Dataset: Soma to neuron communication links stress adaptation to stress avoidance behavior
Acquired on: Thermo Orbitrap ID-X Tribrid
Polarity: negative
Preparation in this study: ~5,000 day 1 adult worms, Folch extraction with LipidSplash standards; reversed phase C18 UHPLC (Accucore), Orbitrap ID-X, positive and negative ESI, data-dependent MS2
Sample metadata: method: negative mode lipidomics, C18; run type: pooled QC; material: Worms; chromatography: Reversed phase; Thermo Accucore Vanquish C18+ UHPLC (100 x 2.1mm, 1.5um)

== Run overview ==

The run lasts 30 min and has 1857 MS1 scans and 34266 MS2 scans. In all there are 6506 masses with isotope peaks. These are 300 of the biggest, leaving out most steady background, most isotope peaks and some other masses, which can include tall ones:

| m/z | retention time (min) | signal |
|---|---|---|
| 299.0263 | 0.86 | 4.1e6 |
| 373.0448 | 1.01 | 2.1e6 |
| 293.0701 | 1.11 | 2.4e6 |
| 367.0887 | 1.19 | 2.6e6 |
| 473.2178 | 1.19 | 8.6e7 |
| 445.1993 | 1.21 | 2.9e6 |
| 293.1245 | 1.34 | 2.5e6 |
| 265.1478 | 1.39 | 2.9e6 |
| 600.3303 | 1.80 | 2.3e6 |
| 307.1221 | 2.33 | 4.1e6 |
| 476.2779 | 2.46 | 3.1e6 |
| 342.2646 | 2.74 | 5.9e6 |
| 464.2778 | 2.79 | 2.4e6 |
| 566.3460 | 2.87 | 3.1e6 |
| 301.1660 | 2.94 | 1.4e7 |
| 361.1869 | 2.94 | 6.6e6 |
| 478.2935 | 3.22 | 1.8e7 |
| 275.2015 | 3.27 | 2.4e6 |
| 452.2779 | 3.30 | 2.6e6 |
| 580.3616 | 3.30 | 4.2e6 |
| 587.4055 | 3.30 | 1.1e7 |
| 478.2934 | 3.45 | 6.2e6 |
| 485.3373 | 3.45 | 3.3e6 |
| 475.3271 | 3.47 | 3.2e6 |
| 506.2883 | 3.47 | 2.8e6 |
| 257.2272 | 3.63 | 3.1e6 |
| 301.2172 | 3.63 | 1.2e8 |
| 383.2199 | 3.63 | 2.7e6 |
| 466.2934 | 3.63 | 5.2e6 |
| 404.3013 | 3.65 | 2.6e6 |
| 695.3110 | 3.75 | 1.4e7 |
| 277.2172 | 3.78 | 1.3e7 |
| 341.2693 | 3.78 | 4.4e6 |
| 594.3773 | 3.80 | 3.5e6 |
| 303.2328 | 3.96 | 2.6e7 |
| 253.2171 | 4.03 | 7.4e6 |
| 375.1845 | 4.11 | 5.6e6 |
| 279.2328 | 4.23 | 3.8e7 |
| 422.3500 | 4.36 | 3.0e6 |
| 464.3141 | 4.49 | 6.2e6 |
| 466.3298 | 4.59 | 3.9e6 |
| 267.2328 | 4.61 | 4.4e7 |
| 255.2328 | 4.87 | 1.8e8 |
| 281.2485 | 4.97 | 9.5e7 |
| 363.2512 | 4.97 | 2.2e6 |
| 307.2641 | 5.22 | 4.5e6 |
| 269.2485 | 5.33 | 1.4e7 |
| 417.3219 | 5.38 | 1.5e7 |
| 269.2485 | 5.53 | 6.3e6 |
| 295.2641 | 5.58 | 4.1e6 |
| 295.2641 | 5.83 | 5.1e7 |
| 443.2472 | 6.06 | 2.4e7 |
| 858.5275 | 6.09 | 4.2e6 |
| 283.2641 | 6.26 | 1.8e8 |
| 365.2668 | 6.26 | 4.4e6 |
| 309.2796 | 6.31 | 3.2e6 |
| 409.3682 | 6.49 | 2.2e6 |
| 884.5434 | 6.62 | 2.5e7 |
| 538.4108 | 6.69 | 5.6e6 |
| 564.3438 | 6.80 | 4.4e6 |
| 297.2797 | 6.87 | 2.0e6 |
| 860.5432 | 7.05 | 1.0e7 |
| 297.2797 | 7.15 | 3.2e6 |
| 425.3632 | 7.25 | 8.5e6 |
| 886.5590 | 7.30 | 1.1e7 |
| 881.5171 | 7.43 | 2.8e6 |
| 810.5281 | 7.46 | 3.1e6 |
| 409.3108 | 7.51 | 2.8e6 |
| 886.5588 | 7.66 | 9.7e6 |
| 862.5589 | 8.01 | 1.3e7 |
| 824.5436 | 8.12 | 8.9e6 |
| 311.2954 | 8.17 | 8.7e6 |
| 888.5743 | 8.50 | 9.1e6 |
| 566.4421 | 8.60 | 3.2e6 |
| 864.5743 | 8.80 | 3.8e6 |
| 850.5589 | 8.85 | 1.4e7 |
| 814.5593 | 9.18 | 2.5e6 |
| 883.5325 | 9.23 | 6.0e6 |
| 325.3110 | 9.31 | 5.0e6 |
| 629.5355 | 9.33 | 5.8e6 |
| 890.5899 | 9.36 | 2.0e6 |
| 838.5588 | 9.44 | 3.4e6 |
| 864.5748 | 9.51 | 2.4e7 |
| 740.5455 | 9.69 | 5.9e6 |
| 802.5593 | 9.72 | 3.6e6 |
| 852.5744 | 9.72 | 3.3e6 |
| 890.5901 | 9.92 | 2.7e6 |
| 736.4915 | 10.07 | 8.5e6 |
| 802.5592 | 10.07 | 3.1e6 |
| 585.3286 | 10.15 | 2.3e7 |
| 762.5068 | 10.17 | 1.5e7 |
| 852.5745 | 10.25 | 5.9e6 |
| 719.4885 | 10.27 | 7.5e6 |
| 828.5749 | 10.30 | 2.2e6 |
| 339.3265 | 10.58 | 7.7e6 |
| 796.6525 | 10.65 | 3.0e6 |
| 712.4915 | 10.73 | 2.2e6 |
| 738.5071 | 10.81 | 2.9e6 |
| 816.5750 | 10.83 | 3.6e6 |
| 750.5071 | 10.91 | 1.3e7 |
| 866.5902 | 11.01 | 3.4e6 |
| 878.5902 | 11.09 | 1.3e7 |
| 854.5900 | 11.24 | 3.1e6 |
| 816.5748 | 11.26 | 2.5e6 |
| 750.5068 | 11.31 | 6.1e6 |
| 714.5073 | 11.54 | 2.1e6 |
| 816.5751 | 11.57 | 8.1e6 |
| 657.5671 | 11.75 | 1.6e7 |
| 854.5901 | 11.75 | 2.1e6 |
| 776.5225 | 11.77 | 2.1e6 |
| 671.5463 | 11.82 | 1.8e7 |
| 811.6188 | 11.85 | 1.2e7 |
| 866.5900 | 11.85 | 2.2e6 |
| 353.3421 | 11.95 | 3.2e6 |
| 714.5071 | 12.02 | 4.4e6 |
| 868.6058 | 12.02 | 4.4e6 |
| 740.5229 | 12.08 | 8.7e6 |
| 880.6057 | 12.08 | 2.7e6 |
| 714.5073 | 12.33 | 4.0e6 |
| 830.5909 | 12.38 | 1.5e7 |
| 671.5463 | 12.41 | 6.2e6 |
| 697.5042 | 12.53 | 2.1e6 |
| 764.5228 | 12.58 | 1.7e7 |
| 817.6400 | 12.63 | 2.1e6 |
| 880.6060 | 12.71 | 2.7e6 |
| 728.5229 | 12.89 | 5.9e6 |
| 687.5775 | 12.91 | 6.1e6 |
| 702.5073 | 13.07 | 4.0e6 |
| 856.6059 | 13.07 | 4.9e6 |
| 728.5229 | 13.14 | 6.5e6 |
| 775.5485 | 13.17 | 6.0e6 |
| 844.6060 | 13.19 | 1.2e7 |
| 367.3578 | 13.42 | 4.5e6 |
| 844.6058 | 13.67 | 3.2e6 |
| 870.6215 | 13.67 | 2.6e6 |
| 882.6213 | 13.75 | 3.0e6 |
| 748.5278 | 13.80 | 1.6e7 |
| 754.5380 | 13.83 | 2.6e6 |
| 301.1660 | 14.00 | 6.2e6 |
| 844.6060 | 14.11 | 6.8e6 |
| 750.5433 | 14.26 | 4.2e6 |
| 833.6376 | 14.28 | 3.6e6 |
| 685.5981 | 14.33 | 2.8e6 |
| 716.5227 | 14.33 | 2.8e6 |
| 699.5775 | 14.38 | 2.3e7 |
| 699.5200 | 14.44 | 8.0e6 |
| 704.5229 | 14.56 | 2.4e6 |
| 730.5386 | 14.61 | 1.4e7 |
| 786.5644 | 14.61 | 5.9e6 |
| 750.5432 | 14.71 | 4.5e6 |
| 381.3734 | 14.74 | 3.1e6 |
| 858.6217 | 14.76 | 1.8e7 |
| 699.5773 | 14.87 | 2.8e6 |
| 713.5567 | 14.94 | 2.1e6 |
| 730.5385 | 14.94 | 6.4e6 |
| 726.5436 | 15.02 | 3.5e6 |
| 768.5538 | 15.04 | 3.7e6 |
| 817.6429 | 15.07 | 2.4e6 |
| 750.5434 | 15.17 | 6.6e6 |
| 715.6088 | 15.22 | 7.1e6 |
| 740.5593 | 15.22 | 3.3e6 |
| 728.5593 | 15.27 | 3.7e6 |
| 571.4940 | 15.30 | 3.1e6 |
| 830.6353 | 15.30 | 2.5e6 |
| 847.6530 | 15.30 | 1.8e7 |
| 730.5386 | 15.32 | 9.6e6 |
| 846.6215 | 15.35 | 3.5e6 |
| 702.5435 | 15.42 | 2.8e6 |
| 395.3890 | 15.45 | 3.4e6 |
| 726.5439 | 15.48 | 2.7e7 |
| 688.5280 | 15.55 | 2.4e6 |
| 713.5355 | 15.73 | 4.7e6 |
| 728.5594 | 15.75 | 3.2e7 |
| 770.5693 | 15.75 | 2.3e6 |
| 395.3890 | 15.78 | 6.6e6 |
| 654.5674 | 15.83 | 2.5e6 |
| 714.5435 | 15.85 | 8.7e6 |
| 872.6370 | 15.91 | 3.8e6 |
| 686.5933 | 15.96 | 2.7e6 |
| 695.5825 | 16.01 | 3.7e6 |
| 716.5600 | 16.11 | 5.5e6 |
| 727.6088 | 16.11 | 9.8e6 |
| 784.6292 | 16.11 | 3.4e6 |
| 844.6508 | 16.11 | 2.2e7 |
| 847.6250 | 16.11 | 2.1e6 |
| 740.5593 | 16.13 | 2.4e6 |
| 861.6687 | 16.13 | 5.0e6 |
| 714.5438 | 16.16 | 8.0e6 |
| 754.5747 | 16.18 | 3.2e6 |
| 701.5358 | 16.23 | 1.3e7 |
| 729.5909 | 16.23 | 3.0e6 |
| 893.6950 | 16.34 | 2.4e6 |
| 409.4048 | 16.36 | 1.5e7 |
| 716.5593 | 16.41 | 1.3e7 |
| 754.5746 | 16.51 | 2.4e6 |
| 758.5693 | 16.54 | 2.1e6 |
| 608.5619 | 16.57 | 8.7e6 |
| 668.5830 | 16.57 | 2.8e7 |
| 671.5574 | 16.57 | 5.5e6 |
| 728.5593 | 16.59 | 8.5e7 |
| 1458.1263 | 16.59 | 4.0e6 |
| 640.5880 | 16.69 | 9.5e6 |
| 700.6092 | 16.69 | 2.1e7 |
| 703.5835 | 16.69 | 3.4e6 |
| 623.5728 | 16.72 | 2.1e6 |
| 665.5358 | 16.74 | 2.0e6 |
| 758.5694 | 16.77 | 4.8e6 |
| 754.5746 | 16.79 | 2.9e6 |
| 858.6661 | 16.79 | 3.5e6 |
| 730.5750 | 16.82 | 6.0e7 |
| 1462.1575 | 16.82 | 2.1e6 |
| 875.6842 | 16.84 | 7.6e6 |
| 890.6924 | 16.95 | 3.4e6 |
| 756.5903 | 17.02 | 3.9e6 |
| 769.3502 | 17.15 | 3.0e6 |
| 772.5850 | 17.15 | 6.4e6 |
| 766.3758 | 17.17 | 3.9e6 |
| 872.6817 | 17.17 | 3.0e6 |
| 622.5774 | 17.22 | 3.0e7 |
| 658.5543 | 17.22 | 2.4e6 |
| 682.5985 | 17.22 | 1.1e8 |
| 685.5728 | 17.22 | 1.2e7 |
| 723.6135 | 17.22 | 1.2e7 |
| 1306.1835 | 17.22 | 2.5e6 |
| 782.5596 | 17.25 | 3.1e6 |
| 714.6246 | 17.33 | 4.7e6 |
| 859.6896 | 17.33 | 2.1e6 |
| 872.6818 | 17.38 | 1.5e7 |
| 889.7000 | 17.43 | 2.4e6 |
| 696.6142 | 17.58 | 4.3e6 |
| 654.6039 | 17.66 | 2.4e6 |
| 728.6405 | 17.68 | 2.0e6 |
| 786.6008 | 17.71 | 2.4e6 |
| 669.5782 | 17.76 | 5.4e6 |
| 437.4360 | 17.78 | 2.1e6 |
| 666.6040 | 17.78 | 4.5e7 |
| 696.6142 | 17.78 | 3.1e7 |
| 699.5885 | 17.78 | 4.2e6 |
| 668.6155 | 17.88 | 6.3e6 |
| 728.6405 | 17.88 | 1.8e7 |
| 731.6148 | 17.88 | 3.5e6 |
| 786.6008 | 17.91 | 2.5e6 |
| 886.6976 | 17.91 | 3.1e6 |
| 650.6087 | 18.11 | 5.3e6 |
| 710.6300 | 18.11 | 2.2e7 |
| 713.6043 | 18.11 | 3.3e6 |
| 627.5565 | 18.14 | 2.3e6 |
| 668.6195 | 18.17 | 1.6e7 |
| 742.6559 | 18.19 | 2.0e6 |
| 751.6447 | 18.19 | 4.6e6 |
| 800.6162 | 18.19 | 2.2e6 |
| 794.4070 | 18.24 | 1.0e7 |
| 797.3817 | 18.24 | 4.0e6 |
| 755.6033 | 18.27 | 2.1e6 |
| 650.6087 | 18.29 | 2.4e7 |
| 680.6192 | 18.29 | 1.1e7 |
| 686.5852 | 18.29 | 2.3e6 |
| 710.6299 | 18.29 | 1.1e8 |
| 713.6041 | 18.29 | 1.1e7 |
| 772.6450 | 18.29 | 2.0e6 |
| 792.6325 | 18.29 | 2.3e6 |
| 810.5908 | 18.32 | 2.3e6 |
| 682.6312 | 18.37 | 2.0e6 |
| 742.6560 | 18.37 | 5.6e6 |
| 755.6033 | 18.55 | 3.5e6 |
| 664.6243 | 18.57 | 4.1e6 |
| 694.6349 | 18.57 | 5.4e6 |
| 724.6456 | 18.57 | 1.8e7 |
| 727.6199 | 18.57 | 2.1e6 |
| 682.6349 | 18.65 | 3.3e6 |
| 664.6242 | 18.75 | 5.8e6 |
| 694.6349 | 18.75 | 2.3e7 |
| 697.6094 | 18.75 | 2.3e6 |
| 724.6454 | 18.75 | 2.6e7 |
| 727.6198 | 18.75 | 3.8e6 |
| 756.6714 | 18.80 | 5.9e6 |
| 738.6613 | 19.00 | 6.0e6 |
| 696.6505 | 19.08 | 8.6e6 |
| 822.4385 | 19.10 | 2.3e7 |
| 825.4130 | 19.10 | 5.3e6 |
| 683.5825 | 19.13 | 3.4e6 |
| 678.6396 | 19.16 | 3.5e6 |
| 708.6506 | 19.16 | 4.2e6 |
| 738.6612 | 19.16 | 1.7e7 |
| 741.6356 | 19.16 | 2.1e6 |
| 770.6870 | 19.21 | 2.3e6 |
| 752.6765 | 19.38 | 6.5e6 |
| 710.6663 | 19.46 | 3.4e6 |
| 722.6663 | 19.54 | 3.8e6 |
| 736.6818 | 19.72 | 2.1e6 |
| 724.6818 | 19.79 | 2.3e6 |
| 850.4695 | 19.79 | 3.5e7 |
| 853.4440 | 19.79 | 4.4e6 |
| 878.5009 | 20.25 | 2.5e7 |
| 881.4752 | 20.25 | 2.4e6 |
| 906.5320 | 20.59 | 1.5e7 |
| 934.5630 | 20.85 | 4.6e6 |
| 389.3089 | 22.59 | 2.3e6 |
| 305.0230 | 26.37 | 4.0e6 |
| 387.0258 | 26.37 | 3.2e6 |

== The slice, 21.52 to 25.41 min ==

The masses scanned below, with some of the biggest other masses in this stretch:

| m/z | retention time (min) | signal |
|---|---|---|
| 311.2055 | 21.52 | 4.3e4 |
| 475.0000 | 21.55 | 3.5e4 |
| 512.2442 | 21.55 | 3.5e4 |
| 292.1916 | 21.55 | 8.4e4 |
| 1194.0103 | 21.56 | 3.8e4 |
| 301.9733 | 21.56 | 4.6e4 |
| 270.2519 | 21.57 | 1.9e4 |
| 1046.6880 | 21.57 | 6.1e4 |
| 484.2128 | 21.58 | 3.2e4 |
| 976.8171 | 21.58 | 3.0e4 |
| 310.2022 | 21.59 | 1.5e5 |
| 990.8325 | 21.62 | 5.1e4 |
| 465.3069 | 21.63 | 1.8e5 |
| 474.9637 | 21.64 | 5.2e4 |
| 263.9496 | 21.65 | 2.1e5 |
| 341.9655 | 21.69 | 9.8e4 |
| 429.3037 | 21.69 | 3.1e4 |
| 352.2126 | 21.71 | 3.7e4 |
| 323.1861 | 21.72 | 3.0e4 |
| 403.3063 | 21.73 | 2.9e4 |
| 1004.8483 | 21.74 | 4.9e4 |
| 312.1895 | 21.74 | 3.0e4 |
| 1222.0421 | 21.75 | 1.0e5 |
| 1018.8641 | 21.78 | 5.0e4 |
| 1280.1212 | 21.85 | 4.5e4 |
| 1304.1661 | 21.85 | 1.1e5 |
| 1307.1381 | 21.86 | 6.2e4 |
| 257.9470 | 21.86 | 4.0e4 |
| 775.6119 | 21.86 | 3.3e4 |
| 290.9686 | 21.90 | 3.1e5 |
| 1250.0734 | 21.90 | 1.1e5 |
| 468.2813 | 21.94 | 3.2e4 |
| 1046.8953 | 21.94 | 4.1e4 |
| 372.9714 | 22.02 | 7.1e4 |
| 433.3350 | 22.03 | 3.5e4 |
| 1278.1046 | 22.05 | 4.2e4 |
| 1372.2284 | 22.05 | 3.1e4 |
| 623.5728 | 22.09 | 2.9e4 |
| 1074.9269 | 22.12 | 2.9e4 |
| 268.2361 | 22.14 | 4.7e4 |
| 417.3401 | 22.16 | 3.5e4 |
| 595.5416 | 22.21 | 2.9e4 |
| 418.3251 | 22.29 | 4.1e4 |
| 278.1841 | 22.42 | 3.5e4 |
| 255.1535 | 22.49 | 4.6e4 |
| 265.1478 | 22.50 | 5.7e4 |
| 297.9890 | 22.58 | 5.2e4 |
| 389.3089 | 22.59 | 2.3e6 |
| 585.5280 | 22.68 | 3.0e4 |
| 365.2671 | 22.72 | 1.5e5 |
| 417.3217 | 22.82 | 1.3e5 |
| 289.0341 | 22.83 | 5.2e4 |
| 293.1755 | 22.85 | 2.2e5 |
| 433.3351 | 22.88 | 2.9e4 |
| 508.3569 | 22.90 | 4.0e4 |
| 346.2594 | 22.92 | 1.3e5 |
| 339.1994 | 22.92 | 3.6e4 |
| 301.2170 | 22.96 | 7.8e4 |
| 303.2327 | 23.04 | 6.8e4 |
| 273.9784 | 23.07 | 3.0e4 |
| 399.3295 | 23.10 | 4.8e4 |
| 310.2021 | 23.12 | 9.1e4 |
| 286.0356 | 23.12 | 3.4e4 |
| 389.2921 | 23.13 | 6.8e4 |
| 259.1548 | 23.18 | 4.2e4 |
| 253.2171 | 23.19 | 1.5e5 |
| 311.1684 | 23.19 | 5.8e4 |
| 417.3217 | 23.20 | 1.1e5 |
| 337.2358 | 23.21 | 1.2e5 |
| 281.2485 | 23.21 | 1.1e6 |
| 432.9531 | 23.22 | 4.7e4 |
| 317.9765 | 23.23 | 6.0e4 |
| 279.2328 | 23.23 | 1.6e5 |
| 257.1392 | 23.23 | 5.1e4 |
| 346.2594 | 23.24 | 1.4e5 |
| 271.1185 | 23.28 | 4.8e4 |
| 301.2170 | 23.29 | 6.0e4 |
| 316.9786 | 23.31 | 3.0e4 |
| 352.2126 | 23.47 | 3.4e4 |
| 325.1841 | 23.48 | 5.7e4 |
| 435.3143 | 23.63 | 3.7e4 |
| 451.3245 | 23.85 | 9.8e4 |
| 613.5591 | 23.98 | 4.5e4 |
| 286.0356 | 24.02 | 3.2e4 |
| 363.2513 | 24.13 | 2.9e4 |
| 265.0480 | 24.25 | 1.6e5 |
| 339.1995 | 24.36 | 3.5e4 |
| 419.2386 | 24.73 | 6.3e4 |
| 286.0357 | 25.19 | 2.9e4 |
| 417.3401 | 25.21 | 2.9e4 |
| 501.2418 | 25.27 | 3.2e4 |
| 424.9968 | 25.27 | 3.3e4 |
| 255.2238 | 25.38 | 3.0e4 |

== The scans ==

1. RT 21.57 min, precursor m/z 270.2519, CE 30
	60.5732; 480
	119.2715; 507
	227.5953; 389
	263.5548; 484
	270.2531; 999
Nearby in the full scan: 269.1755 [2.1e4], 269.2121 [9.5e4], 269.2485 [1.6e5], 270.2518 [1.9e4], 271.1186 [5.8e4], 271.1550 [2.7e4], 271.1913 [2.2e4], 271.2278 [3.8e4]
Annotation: Ion formula probably C17H33O2-. What was isolated is the M+1 isotope of that ion. The spectrum may be mixed.

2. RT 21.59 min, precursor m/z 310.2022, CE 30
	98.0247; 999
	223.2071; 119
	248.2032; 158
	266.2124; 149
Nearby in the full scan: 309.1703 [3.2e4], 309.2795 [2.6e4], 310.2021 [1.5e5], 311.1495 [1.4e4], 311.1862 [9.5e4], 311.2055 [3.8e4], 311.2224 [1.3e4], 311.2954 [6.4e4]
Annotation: Likely formula C17H29NO4 ([M-H]-, ion C17H28NO4-).

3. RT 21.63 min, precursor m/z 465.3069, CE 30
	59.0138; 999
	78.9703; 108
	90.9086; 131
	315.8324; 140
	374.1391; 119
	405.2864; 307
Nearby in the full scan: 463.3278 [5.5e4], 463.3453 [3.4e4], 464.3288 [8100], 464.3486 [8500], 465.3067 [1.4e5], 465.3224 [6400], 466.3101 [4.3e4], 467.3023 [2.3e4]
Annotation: Precursor loses C2H4O2 to 405.2864. Candidate ion formulas, none certain: C23H45O9-, score 0.56.

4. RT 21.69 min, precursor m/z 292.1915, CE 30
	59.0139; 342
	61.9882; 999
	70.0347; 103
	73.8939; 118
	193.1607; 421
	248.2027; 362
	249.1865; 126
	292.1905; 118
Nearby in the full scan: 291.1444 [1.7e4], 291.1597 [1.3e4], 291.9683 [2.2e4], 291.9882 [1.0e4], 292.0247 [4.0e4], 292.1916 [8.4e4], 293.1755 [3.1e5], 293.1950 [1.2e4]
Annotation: The ion is C17H26NO3-. Another ion of the same compound would help confirm this.

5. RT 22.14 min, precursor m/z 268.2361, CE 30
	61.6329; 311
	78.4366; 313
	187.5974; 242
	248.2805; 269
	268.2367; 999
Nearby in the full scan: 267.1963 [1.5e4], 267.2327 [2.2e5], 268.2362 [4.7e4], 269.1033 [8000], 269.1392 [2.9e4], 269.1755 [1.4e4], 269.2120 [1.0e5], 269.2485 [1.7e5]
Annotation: Ion formula probably C17H31O2-. What was isolated is the M+1 isotope of that ion.

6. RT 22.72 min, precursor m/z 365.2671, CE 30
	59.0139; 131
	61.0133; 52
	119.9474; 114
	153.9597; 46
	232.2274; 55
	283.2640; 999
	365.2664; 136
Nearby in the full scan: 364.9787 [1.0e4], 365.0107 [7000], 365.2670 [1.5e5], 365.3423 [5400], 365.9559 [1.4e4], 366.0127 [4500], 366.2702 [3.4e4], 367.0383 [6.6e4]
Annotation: Ion formula probably C20H38NaO4-. Another ion of the same compound would help confirm this.

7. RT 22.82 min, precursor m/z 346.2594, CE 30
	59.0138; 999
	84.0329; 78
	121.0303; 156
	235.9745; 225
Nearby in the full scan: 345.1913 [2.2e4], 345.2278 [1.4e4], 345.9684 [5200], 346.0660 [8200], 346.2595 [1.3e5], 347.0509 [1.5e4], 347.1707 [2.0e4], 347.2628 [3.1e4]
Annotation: The ion is C18H36NO5-.
Ranked candidates for C16H33NO3 [M+CH3COO]-:
- Lauryl diethanolamide, CCCCCCCCCCCC(=O)N(CCO)CCO (0.28)
- N-[2-(2-hydroxyethoxy)ethyl]dodecanamide, CCCCCCCCCCCC(=O)NCCOCCO (0.04)
- not listed (0.68)

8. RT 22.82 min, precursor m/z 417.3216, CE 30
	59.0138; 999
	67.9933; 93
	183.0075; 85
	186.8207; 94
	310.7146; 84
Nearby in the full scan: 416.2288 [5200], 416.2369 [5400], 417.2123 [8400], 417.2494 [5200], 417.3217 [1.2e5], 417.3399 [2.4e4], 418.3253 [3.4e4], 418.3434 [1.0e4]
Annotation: The ion is C23H45O6-.

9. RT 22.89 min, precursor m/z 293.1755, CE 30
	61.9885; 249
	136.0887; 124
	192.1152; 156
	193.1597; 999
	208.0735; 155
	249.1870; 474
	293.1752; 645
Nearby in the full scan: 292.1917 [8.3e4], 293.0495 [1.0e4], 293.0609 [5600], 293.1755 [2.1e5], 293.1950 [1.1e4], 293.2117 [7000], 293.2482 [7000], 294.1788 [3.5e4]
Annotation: The ion is C17H25O4-.

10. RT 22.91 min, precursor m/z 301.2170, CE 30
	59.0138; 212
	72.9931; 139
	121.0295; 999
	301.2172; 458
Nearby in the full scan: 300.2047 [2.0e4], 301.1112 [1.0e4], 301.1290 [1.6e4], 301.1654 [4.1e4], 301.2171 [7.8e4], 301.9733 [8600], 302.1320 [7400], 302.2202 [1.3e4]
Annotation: Likely formula C20H30O2 ([M-H]-, ion C20H29O2-).

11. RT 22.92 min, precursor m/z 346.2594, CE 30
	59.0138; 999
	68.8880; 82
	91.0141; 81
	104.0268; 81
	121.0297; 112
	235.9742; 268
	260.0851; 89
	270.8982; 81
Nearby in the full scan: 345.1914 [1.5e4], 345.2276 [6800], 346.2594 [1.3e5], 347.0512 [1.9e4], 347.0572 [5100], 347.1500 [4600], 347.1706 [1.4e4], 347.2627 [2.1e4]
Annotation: The ion is C18H36NO5-.
Ranked candidates for C16H33NO3 [M+CH3COO]-:
- Lauryl diethanolamide, CCCCCCCCCCCC(=O)N(CCO)CCO (0.28)
- N-[2-(2-hydroxyethoxy)ethyl]dodecanamide, CCCCCCCCCCCC(=O)NCCOCCO (0.04)
- not listed (0.68)

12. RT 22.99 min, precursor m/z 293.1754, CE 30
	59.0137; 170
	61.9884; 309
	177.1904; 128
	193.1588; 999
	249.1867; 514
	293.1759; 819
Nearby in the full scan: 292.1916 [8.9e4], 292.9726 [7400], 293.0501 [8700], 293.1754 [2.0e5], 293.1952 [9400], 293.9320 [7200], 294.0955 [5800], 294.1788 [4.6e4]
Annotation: The ion is C17H25O4-.

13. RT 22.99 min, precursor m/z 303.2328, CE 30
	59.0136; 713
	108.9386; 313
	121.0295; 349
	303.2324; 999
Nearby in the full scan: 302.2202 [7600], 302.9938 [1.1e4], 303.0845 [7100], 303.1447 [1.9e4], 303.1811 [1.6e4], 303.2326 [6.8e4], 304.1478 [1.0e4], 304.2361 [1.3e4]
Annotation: The ion is C20H31O2-.

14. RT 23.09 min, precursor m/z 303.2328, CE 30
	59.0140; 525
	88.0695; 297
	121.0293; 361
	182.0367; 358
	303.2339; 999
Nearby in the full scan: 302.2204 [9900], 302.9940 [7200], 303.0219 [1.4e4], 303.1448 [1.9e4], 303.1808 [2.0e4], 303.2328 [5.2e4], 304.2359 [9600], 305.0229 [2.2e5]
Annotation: The ion is C20H31O2-.

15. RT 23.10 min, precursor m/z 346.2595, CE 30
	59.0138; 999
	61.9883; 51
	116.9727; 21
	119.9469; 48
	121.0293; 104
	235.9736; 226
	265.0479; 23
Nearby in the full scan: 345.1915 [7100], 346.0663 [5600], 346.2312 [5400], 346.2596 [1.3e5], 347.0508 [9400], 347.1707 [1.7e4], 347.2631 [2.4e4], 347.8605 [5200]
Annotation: The ion is C18H36NO5-.
Ranked candidates for C16H33NO3 [M+CH3COO]-:
- Lauryl diethanolamide, CCCCCCCCCCCC(=O)N(CCO)CCO (0.28)
- N-[2-(2-hydroxyethoxy)ethyl]dodecanamide, CCCCCCCCCCCC(=O)NCCOCCO (0.04)
- not listed (0.68)

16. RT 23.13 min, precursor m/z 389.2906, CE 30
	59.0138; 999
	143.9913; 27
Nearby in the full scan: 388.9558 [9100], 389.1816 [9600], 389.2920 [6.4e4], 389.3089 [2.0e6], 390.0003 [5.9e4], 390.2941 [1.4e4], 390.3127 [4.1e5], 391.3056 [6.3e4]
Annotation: The ion is C21H41O6-.

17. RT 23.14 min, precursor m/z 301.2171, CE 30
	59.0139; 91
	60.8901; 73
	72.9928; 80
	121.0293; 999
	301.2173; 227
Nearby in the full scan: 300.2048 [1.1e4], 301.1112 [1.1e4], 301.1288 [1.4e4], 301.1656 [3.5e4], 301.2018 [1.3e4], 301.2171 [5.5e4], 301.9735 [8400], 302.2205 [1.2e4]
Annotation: Likely formula C20H30O2 ([M-H]-, ion C20H29O2-).

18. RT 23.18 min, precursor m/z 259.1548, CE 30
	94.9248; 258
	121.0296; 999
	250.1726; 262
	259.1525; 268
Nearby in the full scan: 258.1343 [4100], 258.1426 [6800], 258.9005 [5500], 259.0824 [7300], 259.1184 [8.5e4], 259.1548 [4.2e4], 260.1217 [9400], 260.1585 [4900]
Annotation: The ion is C13H23O5-.

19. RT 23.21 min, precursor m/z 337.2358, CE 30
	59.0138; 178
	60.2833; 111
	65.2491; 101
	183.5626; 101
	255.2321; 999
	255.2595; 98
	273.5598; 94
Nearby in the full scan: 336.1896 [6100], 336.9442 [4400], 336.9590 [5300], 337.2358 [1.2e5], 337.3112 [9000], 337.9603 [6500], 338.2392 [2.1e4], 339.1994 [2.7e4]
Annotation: Ion formula probably C20H33O4-.

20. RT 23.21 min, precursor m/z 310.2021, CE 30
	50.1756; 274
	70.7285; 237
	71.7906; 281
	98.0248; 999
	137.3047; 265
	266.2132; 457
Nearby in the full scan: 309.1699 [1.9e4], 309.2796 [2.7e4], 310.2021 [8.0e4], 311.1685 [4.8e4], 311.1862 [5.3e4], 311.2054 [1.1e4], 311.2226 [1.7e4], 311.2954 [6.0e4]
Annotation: Precursor loses CO2 to 266.2132. Ion formula probably C17H28NO4-.

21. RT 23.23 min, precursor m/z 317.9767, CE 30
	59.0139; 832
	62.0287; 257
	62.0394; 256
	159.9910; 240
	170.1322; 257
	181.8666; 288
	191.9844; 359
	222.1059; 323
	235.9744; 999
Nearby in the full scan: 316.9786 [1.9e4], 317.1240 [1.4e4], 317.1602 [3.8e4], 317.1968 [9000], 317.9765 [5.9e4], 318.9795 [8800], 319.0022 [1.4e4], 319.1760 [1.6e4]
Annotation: Probably not a sample metabolite as such: salt cluster ion, C6H11NO8PNaK-. This scan alone may not settle the call.

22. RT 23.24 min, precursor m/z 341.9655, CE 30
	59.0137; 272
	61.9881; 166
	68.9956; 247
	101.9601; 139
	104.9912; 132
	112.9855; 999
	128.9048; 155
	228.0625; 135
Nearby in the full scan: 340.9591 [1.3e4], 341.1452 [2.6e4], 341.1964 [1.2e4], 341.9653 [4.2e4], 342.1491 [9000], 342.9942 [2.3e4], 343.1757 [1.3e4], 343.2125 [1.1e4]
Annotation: Reads as inorganic or metal-containing ion. This scan alone may not settle the call. The spectrum may be mixed.

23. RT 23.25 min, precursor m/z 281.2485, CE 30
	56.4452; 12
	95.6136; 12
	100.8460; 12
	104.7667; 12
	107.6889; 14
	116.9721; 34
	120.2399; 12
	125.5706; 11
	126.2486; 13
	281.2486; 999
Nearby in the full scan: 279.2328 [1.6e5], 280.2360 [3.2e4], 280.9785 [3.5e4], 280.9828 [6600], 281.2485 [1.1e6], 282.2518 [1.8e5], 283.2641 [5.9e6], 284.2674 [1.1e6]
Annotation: Ion formula probably C18H33O2-. This scan alone may not settle the call.

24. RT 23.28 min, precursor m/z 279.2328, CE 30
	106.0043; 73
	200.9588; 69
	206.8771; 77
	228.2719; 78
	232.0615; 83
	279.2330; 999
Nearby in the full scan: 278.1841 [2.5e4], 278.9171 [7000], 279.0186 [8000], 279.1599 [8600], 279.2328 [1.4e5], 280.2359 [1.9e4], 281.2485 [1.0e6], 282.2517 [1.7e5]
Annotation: The ion is C18H31O2-. This scan alone may not settle the call.

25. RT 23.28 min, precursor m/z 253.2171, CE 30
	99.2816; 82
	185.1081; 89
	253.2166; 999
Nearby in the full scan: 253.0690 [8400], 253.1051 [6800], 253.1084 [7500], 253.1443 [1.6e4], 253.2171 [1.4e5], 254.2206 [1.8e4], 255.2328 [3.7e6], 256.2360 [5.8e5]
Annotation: The ion is C16H29O2-. This scan alone may not settle the call.

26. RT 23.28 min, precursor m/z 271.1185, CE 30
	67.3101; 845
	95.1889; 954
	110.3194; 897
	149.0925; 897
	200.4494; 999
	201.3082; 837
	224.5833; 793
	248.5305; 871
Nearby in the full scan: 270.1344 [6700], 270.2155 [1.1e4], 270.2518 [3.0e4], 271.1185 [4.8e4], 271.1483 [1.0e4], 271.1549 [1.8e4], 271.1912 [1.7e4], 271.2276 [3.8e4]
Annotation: Ion formula probably C13H19O6-. This scan alone may not settle the call. Some main peaks are unassigned, so the spectrum may be mixed. The spectrum may be mixed.

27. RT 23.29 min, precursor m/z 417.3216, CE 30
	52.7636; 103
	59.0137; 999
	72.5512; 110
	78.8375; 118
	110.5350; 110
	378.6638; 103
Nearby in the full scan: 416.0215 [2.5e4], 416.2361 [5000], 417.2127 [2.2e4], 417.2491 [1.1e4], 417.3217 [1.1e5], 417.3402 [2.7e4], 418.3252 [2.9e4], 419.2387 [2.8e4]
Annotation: The ion is C23H45O6-. This scan alone may not settle the call.

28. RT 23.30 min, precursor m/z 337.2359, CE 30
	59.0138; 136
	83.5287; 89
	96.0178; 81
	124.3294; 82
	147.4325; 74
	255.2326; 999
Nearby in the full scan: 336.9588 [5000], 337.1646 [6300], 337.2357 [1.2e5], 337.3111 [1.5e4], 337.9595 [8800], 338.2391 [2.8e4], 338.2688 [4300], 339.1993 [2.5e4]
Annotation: Ion formula probably C18H34NaO4-. Another ion of the same compound would help confirm this.

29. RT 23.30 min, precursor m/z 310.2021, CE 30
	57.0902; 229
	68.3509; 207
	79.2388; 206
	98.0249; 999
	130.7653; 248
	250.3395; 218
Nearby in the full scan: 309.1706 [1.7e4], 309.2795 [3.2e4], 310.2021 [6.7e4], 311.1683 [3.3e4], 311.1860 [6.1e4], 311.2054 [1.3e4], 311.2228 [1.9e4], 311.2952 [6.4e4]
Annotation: Ion formula probably C17H28NO4-. This scan alone may not settle the call. Some main peaks are unassigned, so the spectrum may be mixed.

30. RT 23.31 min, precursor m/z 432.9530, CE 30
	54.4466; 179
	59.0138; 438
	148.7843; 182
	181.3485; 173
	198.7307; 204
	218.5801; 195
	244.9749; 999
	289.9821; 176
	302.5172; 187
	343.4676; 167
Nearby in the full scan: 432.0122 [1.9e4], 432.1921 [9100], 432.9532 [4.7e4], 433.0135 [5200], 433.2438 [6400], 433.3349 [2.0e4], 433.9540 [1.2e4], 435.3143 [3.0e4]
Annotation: Reads as inorganic or metal-containing ion. This scan alone may not settle the call.

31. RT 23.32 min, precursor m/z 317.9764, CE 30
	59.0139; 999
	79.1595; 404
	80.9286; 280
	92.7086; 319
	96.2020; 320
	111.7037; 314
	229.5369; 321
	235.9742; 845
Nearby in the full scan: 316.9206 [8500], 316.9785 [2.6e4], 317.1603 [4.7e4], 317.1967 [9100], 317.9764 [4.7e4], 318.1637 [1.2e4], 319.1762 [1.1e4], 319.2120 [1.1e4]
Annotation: Probably not a sample metabolite as such: salt cluster ion, C6H11NO8PNaK-. This scan alone may not settle the call.

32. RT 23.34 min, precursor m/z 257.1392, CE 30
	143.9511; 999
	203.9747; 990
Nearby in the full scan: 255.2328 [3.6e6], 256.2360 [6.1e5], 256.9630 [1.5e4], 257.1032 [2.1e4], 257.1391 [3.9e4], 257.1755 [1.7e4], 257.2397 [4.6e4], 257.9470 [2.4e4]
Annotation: Ion formula probably C13H21O5-. This scan alone may not settle the call. The spectrum may be mixed.

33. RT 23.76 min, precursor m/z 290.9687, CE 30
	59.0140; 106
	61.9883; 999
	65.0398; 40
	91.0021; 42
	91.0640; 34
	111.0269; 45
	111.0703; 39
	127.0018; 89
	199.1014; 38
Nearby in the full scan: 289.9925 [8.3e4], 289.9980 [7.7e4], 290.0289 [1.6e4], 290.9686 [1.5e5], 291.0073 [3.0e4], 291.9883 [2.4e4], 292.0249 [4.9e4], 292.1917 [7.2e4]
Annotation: Candidate ion formulas, none certain: C8H5Cl2N4O4-, score 0.20.

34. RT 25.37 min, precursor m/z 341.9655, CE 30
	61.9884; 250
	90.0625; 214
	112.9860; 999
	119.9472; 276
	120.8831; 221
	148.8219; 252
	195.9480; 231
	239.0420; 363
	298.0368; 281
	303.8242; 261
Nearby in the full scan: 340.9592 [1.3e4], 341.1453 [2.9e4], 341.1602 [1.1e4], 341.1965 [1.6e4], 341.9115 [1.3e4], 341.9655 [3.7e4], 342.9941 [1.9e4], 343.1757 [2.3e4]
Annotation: Reads as inorganic or metal-containing ion. The spectrum may be mixed.

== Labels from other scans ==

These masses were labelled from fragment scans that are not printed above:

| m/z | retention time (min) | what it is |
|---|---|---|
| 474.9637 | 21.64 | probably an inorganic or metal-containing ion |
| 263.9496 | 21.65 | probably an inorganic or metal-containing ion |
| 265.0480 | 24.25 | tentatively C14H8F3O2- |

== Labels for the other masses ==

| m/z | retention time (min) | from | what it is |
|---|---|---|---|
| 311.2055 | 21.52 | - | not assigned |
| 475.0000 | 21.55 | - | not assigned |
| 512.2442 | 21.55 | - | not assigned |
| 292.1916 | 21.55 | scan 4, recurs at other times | probably C17H26NO3- (perhaps background, or a peak's tail) |
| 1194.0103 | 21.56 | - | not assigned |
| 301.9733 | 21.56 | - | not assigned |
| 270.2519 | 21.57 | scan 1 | perhaps an isotope peak of C17H33O2- |
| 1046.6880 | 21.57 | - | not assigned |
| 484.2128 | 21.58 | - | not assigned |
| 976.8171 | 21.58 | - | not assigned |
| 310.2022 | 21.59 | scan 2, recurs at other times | probably C17H29NO4 [M-H]- (perhaps background, or a peak's tail) |
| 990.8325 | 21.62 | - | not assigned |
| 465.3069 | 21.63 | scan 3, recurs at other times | not assigned (perhaps background, or a peak's tail) |
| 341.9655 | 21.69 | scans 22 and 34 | probably an inorganic or metal-containing ion |
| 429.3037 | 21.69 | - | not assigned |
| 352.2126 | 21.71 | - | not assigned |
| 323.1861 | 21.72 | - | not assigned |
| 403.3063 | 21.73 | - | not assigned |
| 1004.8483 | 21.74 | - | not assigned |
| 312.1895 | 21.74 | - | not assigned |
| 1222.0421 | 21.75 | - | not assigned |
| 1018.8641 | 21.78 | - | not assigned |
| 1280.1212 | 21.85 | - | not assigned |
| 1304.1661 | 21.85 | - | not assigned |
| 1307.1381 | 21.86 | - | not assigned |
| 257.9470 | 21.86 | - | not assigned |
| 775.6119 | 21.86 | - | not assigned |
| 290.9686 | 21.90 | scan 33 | not assigned |
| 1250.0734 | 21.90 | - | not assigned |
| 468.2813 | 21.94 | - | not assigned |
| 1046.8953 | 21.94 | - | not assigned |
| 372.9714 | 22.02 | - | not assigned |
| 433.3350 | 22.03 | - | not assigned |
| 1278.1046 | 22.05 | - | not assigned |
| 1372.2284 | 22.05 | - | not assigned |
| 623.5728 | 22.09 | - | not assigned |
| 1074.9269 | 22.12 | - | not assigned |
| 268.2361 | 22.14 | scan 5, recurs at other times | perhaps an isotope peak of C17H31O2- (perhaps background, or a peak's tail) |
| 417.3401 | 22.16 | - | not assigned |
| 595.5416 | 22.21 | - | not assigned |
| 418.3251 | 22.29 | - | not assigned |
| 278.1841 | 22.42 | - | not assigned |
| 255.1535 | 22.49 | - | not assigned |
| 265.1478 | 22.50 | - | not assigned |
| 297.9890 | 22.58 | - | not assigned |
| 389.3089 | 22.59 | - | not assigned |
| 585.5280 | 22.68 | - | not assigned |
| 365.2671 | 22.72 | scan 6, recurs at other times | tentatively C20H38NaO4- (perhaps background, or a peak's tail) |
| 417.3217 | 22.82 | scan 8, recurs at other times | C23H45O6- (perhaps background, or a peak's tail) |
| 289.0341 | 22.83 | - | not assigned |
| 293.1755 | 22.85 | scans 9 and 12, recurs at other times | C17H25O4- (perhaps background, or a peak's tail) |
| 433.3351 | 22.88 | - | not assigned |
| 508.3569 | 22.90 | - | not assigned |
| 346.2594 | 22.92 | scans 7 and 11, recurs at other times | C18H36NO5- (perhaps background, or a peak's tail) |
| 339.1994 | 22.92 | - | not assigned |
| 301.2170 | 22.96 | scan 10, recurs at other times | probably C20H30O2 [M-H]- (perhaps background, or a peak's tail) |
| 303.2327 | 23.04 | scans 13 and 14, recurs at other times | C20H31O2- (perhaps background, or a peak's tail) |
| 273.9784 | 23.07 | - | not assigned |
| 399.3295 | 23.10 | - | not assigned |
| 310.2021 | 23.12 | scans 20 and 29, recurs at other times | tentatively C17H28NO4- (perhaps background, or a peak's tail) |
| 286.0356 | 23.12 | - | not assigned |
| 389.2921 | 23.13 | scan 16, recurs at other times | C21H41O6- (perhaps background, or a peak's tail) |
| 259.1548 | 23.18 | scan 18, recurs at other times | C13H23O5- (perhaps background, or a peak's tail) |
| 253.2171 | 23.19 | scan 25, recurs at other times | probably C16H29O2- (perhaps background, or a peak's tail) |
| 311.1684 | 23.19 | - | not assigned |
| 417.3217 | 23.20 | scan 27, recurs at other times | probably C23H45O6- (perhaps background, or a peak's tail) |
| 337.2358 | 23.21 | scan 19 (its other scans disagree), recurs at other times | tentatively C20H33O4- (perhaps background, or a peak's tail) |
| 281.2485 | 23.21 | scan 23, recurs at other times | tentatively C18H33O2- (perhaps background, or a peak's tail) |
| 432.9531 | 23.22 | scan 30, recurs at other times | probably an inorganic or metal-containing ion (perhaps background, or a peak's tail) |
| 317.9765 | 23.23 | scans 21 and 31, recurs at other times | probably a salt cluster ion (perhaps background, or a peak's tail) |
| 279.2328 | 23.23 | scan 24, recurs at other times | probably C18H31O2- (perhaps background, or a peak's tail) |
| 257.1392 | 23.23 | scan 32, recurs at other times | tentatively C13H21O5- (the spectrum may be mixed) (perhaps background, or a peak's tail) |
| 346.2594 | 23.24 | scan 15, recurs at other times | C18H36NO5- (perhaps background, or a peak's tail) |
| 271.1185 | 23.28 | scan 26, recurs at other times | tentatively C13H19O6- (the spectrum may be mixed) (perhaps background, or a peak's tail) |
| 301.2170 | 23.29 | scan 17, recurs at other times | probably C20H30O2 [M-H]- (perhaps background, or a peak's tail) |
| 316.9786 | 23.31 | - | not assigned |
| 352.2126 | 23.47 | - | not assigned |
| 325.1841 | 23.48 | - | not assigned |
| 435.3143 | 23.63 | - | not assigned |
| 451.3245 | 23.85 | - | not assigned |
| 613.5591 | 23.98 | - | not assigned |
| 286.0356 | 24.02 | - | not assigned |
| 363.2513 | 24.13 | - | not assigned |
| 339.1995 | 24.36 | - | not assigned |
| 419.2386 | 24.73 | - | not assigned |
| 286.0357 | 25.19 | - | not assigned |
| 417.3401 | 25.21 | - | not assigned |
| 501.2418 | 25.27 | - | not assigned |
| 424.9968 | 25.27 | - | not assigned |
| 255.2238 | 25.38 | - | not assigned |